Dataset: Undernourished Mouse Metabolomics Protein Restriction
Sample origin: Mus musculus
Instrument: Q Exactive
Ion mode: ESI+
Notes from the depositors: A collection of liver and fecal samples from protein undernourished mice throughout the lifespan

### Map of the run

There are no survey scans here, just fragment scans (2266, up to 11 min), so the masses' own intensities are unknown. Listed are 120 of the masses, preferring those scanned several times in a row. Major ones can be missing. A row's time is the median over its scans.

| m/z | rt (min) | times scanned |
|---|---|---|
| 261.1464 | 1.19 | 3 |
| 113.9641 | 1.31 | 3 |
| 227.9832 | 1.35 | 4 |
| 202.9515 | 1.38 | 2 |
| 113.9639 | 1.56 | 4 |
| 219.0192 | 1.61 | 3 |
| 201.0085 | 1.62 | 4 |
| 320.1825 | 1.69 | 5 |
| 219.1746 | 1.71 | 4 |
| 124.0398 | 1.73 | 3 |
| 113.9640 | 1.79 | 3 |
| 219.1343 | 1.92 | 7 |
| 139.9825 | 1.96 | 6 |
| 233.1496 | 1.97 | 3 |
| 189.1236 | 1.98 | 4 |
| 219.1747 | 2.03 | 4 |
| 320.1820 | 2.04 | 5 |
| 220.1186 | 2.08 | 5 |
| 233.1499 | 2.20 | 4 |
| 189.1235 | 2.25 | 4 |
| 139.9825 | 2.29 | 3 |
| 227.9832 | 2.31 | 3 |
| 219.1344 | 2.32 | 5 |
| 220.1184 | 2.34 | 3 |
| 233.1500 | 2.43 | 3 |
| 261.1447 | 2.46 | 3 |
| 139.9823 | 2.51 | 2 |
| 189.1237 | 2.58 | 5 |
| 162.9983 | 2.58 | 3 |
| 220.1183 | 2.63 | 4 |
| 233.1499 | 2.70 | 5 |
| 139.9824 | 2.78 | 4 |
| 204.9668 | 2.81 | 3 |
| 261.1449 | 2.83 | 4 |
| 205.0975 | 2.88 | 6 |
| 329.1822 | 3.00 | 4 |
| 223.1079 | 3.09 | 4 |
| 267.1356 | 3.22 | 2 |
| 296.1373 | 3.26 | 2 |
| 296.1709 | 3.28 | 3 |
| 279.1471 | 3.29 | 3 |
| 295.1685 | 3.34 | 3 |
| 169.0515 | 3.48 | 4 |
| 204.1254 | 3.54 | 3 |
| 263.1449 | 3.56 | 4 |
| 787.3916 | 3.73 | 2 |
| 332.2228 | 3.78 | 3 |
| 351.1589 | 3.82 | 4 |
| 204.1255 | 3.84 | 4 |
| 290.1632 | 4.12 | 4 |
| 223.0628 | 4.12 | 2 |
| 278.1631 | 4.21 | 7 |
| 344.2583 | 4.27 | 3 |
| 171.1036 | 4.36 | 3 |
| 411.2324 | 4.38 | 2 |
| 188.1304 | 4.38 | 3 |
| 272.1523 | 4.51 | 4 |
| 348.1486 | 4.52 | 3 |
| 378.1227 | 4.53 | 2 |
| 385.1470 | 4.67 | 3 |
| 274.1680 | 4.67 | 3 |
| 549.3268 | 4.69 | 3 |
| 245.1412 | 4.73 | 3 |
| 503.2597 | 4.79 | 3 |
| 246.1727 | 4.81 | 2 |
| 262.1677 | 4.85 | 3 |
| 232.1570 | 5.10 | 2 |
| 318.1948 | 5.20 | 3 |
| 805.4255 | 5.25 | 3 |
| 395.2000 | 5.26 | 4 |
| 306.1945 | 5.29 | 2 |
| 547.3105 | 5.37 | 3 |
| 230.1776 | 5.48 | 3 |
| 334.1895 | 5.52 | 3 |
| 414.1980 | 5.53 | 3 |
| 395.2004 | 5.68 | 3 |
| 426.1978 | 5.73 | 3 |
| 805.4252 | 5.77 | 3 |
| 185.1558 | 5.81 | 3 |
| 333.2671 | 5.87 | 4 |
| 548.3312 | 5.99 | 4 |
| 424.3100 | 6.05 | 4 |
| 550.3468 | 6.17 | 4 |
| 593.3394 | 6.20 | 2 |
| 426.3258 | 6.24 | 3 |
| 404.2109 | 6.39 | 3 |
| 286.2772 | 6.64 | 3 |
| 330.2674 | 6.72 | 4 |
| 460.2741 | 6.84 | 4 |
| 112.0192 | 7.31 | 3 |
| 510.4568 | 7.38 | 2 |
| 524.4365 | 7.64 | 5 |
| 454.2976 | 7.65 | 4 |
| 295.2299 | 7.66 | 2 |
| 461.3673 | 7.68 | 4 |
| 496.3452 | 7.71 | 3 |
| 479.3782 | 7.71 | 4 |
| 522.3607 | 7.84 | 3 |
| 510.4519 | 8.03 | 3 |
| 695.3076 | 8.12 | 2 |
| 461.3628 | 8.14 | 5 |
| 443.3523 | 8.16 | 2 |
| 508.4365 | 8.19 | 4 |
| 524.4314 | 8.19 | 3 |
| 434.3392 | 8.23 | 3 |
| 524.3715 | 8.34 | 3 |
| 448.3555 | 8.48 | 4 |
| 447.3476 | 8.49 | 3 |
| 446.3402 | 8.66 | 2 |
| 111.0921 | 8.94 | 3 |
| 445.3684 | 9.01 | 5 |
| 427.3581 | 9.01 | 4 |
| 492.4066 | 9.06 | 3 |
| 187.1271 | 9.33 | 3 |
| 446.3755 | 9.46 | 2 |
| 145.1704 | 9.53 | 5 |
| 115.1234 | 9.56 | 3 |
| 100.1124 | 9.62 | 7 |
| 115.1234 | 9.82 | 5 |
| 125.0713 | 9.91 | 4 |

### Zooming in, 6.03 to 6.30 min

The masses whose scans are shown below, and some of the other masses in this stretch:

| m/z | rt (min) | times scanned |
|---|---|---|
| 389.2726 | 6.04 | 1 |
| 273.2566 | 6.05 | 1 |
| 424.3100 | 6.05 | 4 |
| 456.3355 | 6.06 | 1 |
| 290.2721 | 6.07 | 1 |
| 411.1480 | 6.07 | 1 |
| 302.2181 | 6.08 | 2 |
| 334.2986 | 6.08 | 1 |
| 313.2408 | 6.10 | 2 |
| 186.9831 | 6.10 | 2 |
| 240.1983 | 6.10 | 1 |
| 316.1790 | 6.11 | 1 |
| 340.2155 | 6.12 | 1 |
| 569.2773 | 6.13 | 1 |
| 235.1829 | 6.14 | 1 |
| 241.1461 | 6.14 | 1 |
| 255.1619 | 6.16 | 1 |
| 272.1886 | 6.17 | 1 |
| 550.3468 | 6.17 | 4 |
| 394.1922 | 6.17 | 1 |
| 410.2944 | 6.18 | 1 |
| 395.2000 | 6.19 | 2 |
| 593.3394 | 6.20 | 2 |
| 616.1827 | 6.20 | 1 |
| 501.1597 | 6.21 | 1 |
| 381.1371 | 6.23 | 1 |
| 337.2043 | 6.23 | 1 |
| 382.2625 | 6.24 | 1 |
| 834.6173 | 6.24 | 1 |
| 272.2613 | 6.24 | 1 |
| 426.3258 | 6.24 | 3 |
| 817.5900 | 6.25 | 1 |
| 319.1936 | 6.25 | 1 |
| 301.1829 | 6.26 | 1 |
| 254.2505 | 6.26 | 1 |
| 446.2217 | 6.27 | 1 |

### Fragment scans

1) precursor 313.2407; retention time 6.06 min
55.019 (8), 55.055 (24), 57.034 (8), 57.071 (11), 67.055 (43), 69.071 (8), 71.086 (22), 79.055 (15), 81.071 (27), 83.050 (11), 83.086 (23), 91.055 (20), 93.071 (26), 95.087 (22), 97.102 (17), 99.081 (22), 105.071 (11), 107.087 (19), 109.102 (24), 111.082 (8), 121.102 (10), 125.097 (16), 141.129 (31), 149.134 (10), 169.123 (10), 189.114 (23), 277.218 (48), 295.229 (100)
Ion formula C18H33O4+; adduct and structure open. This scan alone may not settle the call.
Peaks:
- m/z 55.019 C3H3O+
- m/z 55.055 C4H7+
- m/z 57.034 C3H5O+
- m/z 57.071 C4H9+
- m/z 67.055 C5H7+
- m/z 69.071 C5H9+
- m/z 71.086 C5H11+
- m/z 79.055 C6H7+
- m/z 81.071 C6H9+
- m/z 83.050 C5H7O+
- m/z 83.086 C6H11+
- m/z 91.055 C7H7+
- m/z 93.071 C7H9+
- m/z 95.087 C7H11+
- m/z 97.102 C7H13+
- m/z 99.081 C6H11O+
- m/z 105.071 C8H9+
- m/z 107.087 C8H11+
- m/z 109.102 C8H13+
- m/z 111.082 C7H11O+
- m/z 121.102 C9H13+ (C9H20O4 lost)
- m/z 125.097 C8H13O+ (C10H20O3 lost)
- m/z 141.129 C9H17O+ (C9H16O3 lost)
- m/z 149.134 C11H17+ (C7H16O4 lost)
- m/z 169.123 C10H17O2+ (C8H16O2 lost)
- m/z 189.114 C9H17O4+ (C9H16 lost)
- m/z 277.218 C18H29O2+ (2 H2O lost)
- m/z 295.229 C18H31O3+ (H2O lost)

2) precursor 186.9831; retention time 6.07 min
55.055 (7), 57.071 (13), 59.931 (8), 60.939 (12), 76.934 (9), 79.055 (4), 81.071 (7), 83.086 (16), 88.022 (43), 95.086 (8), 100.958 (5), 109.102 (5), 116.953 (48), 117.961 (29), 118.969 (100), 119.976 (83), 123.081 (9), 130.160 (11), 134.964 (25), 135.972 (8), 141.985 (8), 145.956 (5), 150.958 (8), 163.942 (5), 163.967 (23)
Reads as inorganic or metal-containing ion.

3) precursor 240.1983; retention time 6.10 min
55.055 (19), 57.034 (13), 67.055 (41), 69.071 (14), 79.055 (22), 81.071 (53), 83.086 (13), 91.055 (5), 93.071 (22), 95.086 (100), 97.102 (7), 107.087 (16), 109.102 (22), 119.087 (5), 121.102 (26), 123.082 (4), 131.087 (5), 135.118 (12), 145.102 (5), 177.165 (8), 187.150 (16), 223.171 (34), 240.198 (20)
Ion formula C14H26NO2+; adduct and structure open. This scan alone may not settle the call.
Peaks:
- m/z 55.055 C4H7+ (C10H19NO2 lost)
- m/z 57.034 C3H5O+ (C11H21NO lost)
- m/z 67.055 C5H7+ (C9H19NO2 lost)
- m/z 69.071 C5H9+ (C9H17NO2 lost)
- m/z 79.055 C6H7+ (C8H19NO2 lost)
- m/z 81.071 C6H9+ (C8H17NO2 lost)
- m/z 83.086 C6H11+ (C8H15NO2 lost)
- m/z 91.055 C7H7+
- m/z 93.071 C7H9+ (C7H17NO2 lost)
- m/z 95.086 C7H11+ (C7H15NO2 lost)
- m/z 97.102 C7H13+ (C7H13NO2 lost)
- m/z 107.087 C8H11+ (C6H15NO2 lost)
- m/z 109.102 C8H13+ (C6H13NO2 lost)
- m/z 119.087 C9H11+
- m/z 121.102 C9H13+ (C5H13NO2 lost)
- m/z 123.082 C8H11O+ (C6H15NO lost)
- m/z 131.087 C10H11+
- m/z 135.118 C10H15+ (C4H11NO2 lost)
- m/z 145.102 C11H13+
- m/z 177.165 C13H21+ (CH5NO2 lost)
- m/z 187.150 C14H19+ (2 H2O + NH3 lost)
- m/z 223.171 C14H23O2+ (NH3 lost)
- m/z 240.198 C14H26NO2+ precursor

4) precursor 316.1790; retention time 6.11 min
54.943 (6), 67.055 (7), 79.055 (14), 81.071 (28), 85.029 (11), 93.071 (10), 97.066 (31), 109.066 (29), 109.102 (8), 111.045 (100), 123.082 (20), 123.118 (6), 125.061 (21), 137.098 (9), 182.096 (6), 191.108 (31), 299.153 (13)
Likely formula C15H22O6 ([M+NH4]+, ion C15H26NO6+). This scan alone may not settle the call.
Peaks:
- m/z 67.055 C5H7+
- m/z 79.055 C6H7+
- m/z 81.071 C6H9+
- m/z 85.029 C4H5O2+
- m/z 93.071 C7H9+
- m/z 97.066 C6H9O+
- m/z 109.066 C7H9O+
- m/z 109.102 C8H13+
- m/z 111.045 C6H7O2+
- m/z 123.082 C8H11O+ (C7H15NO5 lost)
- m/z 123.118 C9H15+ (C6H11NO6 lost)
- m/z 125.061 C7H9O2+ (C8H17NO4 lost)
- m/z 137.098 C9H13O+ (C6H13NO5 lost)
- m/z 182.096 C13H12N+
- m/z 191.108 C12H15O2+
- m/z 299.153 C15H23O6+ (NH3 lost)

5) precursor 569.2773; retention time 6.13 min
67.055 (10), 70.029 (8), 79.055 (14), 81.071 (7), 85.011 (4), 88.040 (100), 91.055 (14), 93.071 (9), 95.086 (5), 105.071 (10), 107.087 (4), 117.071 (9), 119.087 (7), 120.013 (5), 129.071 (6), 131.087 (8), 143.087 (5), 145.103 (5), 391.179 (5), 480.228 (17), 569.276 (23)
Likely formula C28H44N2O6S2 ([M+H]+, ion C28H45N2O6S2+).
Peaks:
- m/z 67.055 C5H7+
- m/z 70.029 C3H4NO+
- m/z 79.055 C6H7+
- m/z 81.071 C6H9+
- m/z 85.011 C4H5S+
- m/z 88.040 C3H6NO2+
- m/z 91.055 C7H7+
- m/z 93.071 C7H9+
- m/z 95.086 C7H11+
- m/z 105.071 C8H9+
- m/z 107.087 C8H11+
- m/z 117.071 C9H9+
- m/z 119.087 C9H11+
- m/z 120.013 C3H6NO2S+
- m/z 129.071 C10H9+
- m/z 131.087 C10H11+
- m/z 143.087 C11H11+
- m/z 145.103 C11H13+
- m/z 391.179 C22H31O2S2+ (C6H14N2O4 lost)
- m/z 480.228 C25H38NO4S2+ (C3H7NO2 lost)
- m/z 569.276 C28H45N2O6S2+ precursor

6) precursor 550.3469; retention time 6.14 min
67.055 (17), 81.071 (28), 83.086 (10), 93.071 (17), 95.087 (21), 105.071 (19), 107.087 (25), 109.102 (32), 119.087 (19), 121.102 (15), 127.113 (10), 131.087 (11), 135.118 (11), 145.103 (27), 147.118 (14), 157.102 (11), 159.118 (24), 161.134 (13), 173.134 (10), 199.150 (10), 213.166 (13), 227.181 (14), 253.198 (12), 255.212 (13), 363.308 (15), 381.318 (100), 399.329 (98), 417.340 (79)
5b-Cyprinol sulfate, CC(CCCC(CO)COS(=O)(=O)O)C1CCC2C3C(O)CC4CC(O)CCC4(C)C3CC(O)C12C or a close isomer (C27H48O8S, [M+NH4]+). Class: Steroids and steroid derivatives.
Peaks:
- m/z 67.055 C5H7+
- m/z 81.071 C6H9+
- m/z 83.086 C6H11+
- m/z 93.071 C7H9+
- m/z 95.087 C7H11+
- m/z 105.071 C8H9+
- m/z 107.087 C8H11+
- m/z 109.102 C8H13+
- m/z 119.087 C9H11+
- m/z 121.102 C9H13+
- m/z 127.113 C8H15O+
- m/z 131.087 C10H11+
- m/z 135.118 C10H15+
- m/z 145.103 C11H13+
- m/z 147.118 C11H15+
- m/z 157.102 C12H13+
- m/z 159.118 C12H15+
- m/z 161.134 C12H17+
- m/z 173.134 C13H17+
- m/z 381.318 C24H45OS+ (C3H7NO7 lost)
- m/z 399.329 C24H47O2S+ (C3H5NO6 lost)
- m/z 417.340 C24H49O3S+ (C3H3NO5 lost)
Candidates for C27H48O8S [M+NH4]+, with the chance of each:
- 5b-Cyprinol sulfate, CC(CCCC(CO)COS(=O)(=O)O)C1CCC2C3C(O)CC4CC(O)CCC4(C)C3CC(O)C12C, p=36%
- CC(CCCC(C)(O)COS(=O)(=O)O)C1CCC2C3C(O)CC4CC(O)CCC4(C)C3CC(O)C12C, p=8%
- CC(COS(=O)(=O)O)C(O)CCC(C)C1CCC2C3C(O)CC4CC(O)CCC4(C)C3CC(O)C12C, p=4%
- other, p=52%

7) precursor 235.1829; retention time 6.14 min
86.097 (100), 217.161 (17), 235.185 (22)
Likely formula C14H22N2O ([M+H]+, ion C14H23N2O+). This scan alone may not settle the call.
Peaks:
- m/z 86.097 C5H12N+ (C9H11NO lost)

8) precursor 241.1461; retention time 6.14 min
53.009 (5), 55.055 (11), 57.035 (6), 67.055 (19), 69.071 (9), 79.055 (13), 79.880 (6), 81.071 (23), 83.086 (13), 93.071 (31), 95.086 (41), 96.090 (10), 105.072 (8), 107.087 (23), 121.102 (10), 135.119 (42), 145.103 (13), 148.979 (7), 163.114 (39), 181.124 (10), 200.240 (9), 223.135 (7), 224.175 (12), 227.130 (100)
Likely formula C13H20O4 ([M+H]+, ion C13H21O4+). This scan alone may not settle the call.
Peaks:
- m/z 55.055 C4H7+ (C9H14O4 lost)
- m/z 57.035 C3H5O+ (C10H16O3 lost)
- m/z 67.055 C5H7+ (C8H14O4 lost)
- m/z 69.071 C5H9+ (C8H12O4 lost)
- m/z 79.055 C6H7+ (C7H14O4 lost)
- m/z 81.071 C6H9+ (C7H12O4 lost)
- m/z 83.086 C6H11+ (C7H10O4 lost)
- m/z 93.071 C7H9+ (C6H12O4 lost)
- m/z 95.086 C7H11+ (C6H10O4 lost)
- m/z 105.072 C8H9+ (C5H12O4 lost)
- m/z 107.087 C8H11+ (C5H10O4 lost)
- m/z 121.102 C9H13+ (C4H8O4 lost)
- m/z 135.119 C10H15+ (C3H6O4 lost)
- m/z 145.103 C11H13+
- m/z 163.114 C11H15O+ (C2H6O3 lost)
- m/z 181.124 C11H17O2+ (C2H4O2 lost)
- m/z 223.135 C13H19O3+ (H2O lost)
- m/z 227.130 C12H19O4+ (CH2 lost)

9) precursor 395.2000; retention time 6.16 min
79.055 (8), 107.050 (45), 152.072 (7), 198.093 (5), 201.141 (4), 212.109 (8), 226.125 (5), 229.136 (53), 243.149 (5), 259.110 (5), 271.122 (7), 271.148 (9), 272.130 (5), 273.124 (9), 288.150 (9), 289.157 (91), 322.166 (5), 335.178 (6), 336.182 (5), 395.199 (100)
Best ion formula, uncertain: C20H31N2O4S+.
Peaks:
- m/z 79.055 C6H7+
- m/z 107.050 C7H7O+
- m/z 152.072 C8H10NO2+
- m/z 243.149 C15H19N2O+ (C5H12O3S lost)
- m/z 273.124 C15H17N2O3+
- m/z 335.178 C18H27N2O2S+ (C2H4O2 lost)
- m/z 395.199 C20H31N2O4S+ precursor

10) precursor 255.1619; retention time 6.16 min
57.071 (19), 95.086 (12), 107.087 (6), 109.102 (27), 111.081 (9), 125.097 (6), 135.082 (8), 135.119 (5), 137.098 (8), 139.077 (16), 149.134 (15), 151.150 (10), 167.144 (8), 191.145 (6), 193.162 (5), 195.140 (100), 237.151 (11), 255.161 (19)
Likely formula C14H22O4 ([M+H]+, ion C14H23O4+).
Peaks:
- m/z 57.071 C4H9+ (C10H14O4 lost)
- m/z 95.086 C7H11+ (C7H12O4 lost)
- m/z 107.087 C8H11+ (C6H12O4 lost)
- m/z 109.102 C8H13+ (C6H10O4 lost)
- m/z 111.081 C7H11O+ (C7H12O3 lost)
- m/z 125.097 C8H13O+ (C6H10O3 lost)
- m/z 135.082 C9H11O+ (C5H12O3 lost)
- m/z 135.119 C10H15+ (C4H8O4 lost)
- m/z 137.098 C9H13O+ (C5H10O3 lost)
- m/z 139.077 C8H11O2+ (C6H12O2 lost)
- m/z 149.134 C11H17+ (C3H6O4 lost)
- m/z 151.150 C11H19+ (C3H4O4 lost)
- m/z 167.144 C11H19O+ (C3H4O3 lost)
- m/z 191.145 C13H19O+ (CH2O2 + H2O lost)
- m/z 195.140 C12H19O2+ (C2H4O2 lost)
- m/z 237.151 C14H21O3+ (H2O lost)
- m/z 255.161 C14H23O4+ precursor

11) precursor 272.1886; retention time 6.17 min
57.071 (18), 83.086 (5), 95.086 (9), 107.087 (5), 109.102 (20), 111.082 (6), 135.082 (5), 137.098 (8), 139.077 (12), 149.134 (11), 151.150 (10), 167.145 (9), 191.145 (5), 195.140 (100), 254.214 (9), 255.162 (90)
Elutes with scan 10, and together they fit one molecule, C14H22O4, as [M+H]+ there and [M+NH4]+ here. The ion is then C14H26NO4+.
Peaks:
- m/z 57.071 C4H9+
- m/z 83.086 C6H11+ (C8H15NO4 lost)
- m/z 95.086 C7H11+ (C7H15NO4 lost)
- m/z 107.087 C8H11+ (C6H15NO4 lost)
- m/z 109.102 C8H13+ (C6H13NO4 lost)
- m/z 111.082 C7H11O+ (C7H15NO3 lost)
- m/z 135.082 C9H11O+
- m/z 137.098 C9H13O+ (C5H13NO3 lost)
- m/z 139.077 C8H11O2+ (C6H15NO2 lost)
- m/z 149.134 C11H17+ (C3H9NO4 lost)
- m/z 151.150 C11H19+ (C3H7NO4 lost)
- m/z 167.145 C11H19O+ (C3H7NO3 lost)
- m/z 191.145 C13H19O+
- m/z 195.140 C12H19O2+ (C2H7NO2 lost)
- m/z 255.162 C14H23O4+ (NH3 lost)

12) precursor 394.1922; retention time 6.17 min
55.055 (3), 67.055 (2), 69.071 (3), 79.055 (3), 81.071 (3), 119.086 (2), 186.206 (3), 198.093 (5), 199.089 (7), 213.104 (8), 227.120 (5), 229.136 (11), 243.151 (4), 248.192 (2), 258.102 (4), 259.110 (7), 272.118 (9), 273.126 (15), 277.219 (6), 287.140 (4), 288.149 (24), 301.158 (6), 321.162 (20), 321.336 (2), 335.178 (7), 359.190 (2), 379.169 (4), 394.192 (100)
Reads as metal adduct ion.

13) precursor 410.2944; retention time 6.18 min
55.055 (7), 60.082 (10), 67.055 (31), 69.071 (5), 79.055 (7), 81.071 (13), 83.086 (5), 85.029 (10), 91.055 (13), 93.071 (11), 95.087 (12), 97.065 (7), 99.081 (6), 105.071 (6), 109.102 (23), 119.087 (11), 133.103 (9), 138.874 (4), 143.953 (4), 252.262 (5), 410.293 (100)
Likely formula C23H39NO5 ([M+H]+, ion C23H40NO5+). This scan alone may not settle the call.
Peaks:
- m/z 55.055 C4H7+
- m/z 60.082 C3H10N+
- m/z 67.055 C5H7+
- m/z 69.071 C5H9+
- m/z 79.055 C6H7+
- m/z 81.071 C6H9+
- m/z 83.086 C6H11+
- m/z 85.029 C4H5O2+
- m/z 91.055 C7H7+
- m/z 93.071 C7H9+
- m/z 95.087 C7H11+
- m/z 97.065 C6H9O+
- m/z 99.081 C6H11O+
- m/z 105.071 C8H9+
- m/z 109.102 C8H13+
- m/z 119.087 C9H11+
- m/z 133.103 C10H13+
- m/z 410.293 C23H40NO5+ precursor

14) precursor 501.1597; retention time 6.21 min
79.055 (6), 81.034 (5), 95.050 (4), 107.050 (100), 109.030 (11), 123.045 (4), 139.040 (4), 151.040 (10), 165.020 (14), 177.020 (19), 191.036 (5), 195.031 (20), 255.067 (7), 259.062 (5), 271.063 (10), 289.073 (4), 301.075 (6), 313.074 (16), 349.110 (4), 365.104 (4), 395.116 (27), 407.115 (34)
Likely formula C29H24O8 ([M+H]+, ion C29H25O8+). This scan alone may not settle the call.
Peaks:
- m/z 79.055 C6H7+
- m/z 81.034 C5H5O+
- m/z 95.050 C6H7O+
- m/z 107.050 C7H7O+
- m/z 109.030 C6H5O2+
- m/z 123.045 C7H7O2+
- m/z 139.040 C7H7O3+
- m/z 151.040 C8H7O3+
- m/z 165.020 C8H5O4+
- m/z 177.020 C9H5O4+
- m/z 191.036 C10H7O4+
- m/z 195.031 C9H7O5+
- m/z 255.067 C15H11O4+
- m/z 259.062 C14H11O5+
- m/z 271.063 C15H11O5+
- m/z 289.073 C15H13O6+
- m/z 301.075 C16H13O6+
- m/z 313.074 C17H13O6+ (C12H12O2 lost)
- m/z 349.110 C21H17O5+ (C8H8O3 lost)
- m/z 365.104 C21H17O6+ (C8H8O2 lost)
- m/z 395.116 C22H19O7+ (C7H6O lost)
- m/z 407.115 C23H19O7+ (C6H6O lost)
Candidates for C29H24O8 [M+H]+, with the chance of each:
- gericudranin D, O=C1c2c(O)c(Cc3ccc(O)cc3)c(O)c(Cc3ccc(O)cc3)c2OC(c2ccc(O)cc2)C1O, p=11%
- other, p=89%

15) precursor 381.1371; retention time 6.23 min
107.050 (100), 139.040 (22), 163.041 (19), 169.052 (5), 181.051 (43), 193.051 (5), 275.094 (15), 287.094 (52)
Likely formula C22H20O6 ([M+H]+, ion C22H21O6+). This scan alone may not settle the call.
Peaks:
- m/z 107.050 C7H7O+
- m/z 139.040 C7H7O3+
- m/z 163.041 C9H7O3+
- m/z 169.052 C8H9O4+
- m/z 181.051 C9H9O4+
- m/z 193.051 C10H9O4+ (C12H12O2 lost)
- m/z 275.094 C15H15O5+ (C7H6O lost)
- m/z 287.094 C16H15O5+ (C6H6O lost)
Candidates for C22H20O6 [M+H]+, with the chance of each:
- O=C(CCc1ccc(O)cc1)c1c(O)cc(O)c(Cc2ccccc2O)c1O (in silico), p=14%
- CC(=O)c1c(O)c(Cc2ccccc2O)c(O)c(Cc2ccccc2O)c1O, p=3%
- other, p=83%

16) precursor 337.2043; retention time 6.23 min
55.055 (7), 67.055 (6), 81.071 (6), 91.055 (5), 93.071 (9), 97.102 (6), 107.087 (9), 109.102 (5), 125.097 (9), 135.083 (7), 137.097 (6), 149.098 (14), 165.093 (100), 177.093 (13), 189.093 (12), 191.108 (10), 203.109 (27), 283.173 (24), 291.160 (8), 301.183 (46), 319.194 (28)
Ion formula C19H29O5+; adduct and structure open. This scan alone may not settle the call.
Peaks:
- m/z 55.055 C4H7+
- m/z 67.055 C5H7+
- m/z 81.071 C6H9+
- m/z 91.055 C7H7+
- m/z 93.071 C7H9+
- m/z 97.102 C7H13+
- m/z 107.087 C8H11+
- m/z 109.102 C8H13+
- m/z 125.097 C8H13O+
- m/z 135.083 C9H11O+
- m/z 137.097 C9H13O+
- m/z 149.098 C10H13O+ (C9H16O4 lost)
- m/z 165.093 C10H13O2+ (C9H16O3 lost)
- m/z 177.093 C11H13O2+ (C8H16O3 lost)
- m/z 189.093 C12H13O2+ (C7H16O3 lost)
- m/z 191.108 C12H15O2+ (C7H14O3 lost)
- m/z 203.109 C13H15O2+ (C6H14O3 lost)
- m/z 283.173 C19H23O2+ (3 H2O lost)
- m/z 291.160 C17H23O4+ (C2H6O lost)
- m/z 301.183 C19H25O3+ (2 H2O lost)
- m/z 319.194 C19H27O4+ (H2O lost)

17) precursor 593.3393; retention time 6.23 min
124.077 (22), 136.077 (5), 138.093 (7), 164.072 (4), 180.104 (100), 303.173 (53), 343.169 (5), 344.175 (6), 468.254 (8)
[M+H]+ of C33H44N4O6, probably Urobilinogen, CCC1=C(C)C(Cc2[nH]c(Cc3[nH]c(CC4NC(=O)C(C)=C4CC)c(C)c3CCC(=O)O)c(CCC(=O)O)c2C)NC1=O. Class: Tetrapyrroles and derivatives.
Peaks:
- m/z 124.077 C7H10NO+
- m/z 136.077 C8H10NO+
- m/z 138.093 C8H12NO+
- m/z 164.072 C9H10NO2+
- m/z 180.104 C10H14NO2+
- m/z 344.175 C22H22N3O+
Candidates for C33H44N4O6 [M+H]+, with the chance of each:
- Urobilinogen, CCC1=C(C)C(Cc2[nH]c(Cc3[nH]c(CC4NC(=O)C(C)=C4CC)c(C)c3CCC(=O)O)c(CCC(=O)O)c2C)NC1=O, p=71%
- CCC1=C(C)C(Cc2[nH]c(Cc3[nH]c(CC4NC(=O)C(CC)=C4C)c(C)c3CCC(=O)O)c(CCC(=O)O)c2C)NC1=O, p=6%
- other, p=23%

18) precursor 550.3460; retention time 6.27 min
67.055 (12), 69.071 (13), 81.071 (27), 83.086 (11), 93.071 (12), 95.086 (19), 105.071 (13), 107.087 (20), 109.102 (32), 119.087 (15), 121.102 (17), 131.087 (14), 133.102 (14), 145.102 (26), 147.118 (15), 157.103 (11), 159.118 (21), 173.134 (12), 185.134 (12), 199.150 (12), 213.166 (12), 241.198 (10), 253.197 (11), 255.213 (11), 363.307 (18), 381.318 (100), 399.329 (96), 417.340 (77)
5b-Cyprinol sulfate, CC(CCCC(CO)COS(=O)(=O)O)C1CCC2C3C(O)CC4CC(O)CCC4(C)C3CC(O)C12C or a close isomer (C27H48O8S, [M+NH4]+). Class: Steroids and steroid derivatives.
Peaks:
- m/z 67.055 C5H7+
- m/z 69.071 C5H9+
- m/z 81.071 C6H9+
- m/z 83.086 C6H11+
- m/z 93.071 C7H9+
- m/z 95.086 C7H11+
- m/z 105.071 C8H9+
- m/z 107.087 C8H11+
- m/z 109.102 C8H13+
- m/z 119.087 C9H11+
- m/z 121.102 C9H13+
- m/z 131.087 C10H11+
- m/z 133.102 C10H13+
- m/z 145.102 C11H13+
- m/z 147.118 C11H15+
- m/z 157.103 C12H13+
- m/z 159.118 C12H15+
- m/z 173.134 C13H17+
- m/z 185.134 C14H17+
- m/z 363.307 C24H43S+ (C3H9NO8 lost)
- m/z 381.318 C24H45OS+ (C3H7NO7 lost)
- m/z 399.329 C24H47O2S+ (C3H5NO6 lost)
- m/z 417.340 C24H49O3S+ (C3H3NO5 lost)
Candidates for C27H48O8S [M+NH4]+, with the chance of each:
- 5b-Cyprinol sulfate, CC(CCCC(CO)COS(=O)(=O)O)C1CCC2C3C(O)CC4CC(O)CCC4(C)C3CC(O)C12C, p=36%
- CC(CCCC(C)(O)COS(=O)(=O)O)C1CCC2C3C(O)CC4CC(O)CCC4(C)C3CC(O)C12C, p=8%
- CC(COS(=O)(=O)O)C(O)CCC(C)C1CCC2C3C(O)CC4CC(O)CCC4(C)C3CC(O)C12C, p=4%
- other, p=52%

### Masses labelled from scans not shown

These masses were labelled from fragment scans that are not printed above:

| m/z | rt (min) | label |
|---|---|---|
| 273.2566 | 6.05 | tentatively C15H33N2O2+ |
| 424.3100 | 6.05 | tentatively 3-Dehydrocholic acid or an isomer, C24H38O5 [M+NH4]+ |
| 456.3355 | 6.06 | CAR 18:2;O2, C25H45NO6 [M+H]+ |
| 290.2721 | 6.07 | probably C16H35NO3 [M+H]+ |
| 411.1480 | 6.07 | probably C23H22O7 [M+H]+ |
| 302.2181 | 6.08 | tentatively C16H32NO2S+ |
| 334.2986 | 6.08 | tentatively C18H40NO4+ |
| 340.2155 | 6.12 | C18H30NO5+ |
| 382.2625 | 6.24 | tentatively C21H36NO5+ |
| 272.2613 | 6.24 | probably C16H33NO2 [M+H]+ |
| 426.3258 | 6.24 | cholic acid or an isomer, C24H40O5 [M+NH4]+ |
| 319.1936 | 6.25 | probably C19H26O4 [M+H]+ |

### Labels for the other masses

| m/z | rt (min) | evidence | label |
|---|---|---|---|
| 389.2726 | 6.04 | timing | probably [M+H-H2O]+ of the molecule that gives 424.3100 (tentatively 3-Dehydrocholic acid or an isomer) |
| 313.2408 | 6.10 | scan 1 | probably C18H33O4+ |
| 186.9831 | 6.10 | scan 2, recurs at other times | probably an inorganic or metal-containing ion (perhaps background, or a peak's tail) |
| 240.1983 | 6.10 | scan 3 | probably C14H26NO2+ |
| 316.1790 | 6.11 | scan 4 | probably C15H22O6 [M+NH4]+ |
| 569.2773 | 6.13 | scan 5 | probably C28H44N2O6S2 [M+H]+ |
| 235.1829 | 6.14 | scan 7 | probably C14H22N2O [M+H]+ |
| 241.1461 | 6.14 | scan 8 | probably C13H20O4 [M+H]+ |
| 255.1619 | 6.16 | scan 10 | probably C14H22O4 [M+H]+ |
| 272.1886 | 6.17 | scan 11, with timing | probably [M+NH4]+ of the molecule that gives 255.1619 (C14H22O4) |
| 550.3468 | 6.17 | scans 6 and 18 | 5b-Cyprinol sulfate or an isomer, C27H48O8S [M+NH4]+ |
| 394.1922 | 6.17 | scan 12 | probably a metal adduct ion |
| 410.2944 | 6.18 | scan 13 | probably C23H39NO5 [M+H]+ |
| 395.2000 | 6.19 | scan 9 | tentatively C20H31N2O4S+ |
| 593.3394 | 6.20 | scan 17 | likely Urobilinogen, C33H44N4O6 [M+H]+ |
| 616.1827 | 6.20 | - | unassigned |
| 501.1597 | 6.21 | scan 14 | probably C29H24O8 [M+H]+ |
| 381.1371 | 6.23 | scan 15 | probably C22H20O6 [M+H]+ |
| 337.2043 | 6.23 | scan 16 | probably C19H29O5+ |
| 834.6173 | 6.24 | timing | probably [2M+NH4]+ of the molecule that gives 426.3258 (cholic acid or an isomer) |
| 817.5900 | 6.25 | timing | probably [2M+H]+ of the molecule that gives 426.3258 (cholic acid or an isomer) |
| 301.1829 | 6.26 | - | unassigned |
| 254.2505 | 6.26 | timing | probably [M+H-H2O]+ of the molecule that gives 272.2613 (C16H33NO2) |
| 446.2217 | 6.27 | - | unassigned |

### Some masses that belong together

- At 6.05 min, 2 masses probably come from one molecule, tentatively 3-Dehydrocholic acid or an isomer (C24H38O5): 424.3100 [M+NH4]+ and 389.2726 [M+H-H2O]+.
- At 6.16 min, 2 masses probably come from one molecule, C14H22O4: 255.1619 [M+H]+ and 272.1886 [M+NH4]+.
- At 6.24 min, 2 masses probably come from one molecule, C16H33NO2: 272.2613 [M+H]+ and 254.2505 [M+H-H2O]+.
- At 6.24 min, 3 masses probably come from one molecule, cholic acid or an isomer (C24H40O5): 426.3258 [M+NH4]+, 817.5900 [2M+H]+ and 834.6173 [2M+NH4]+.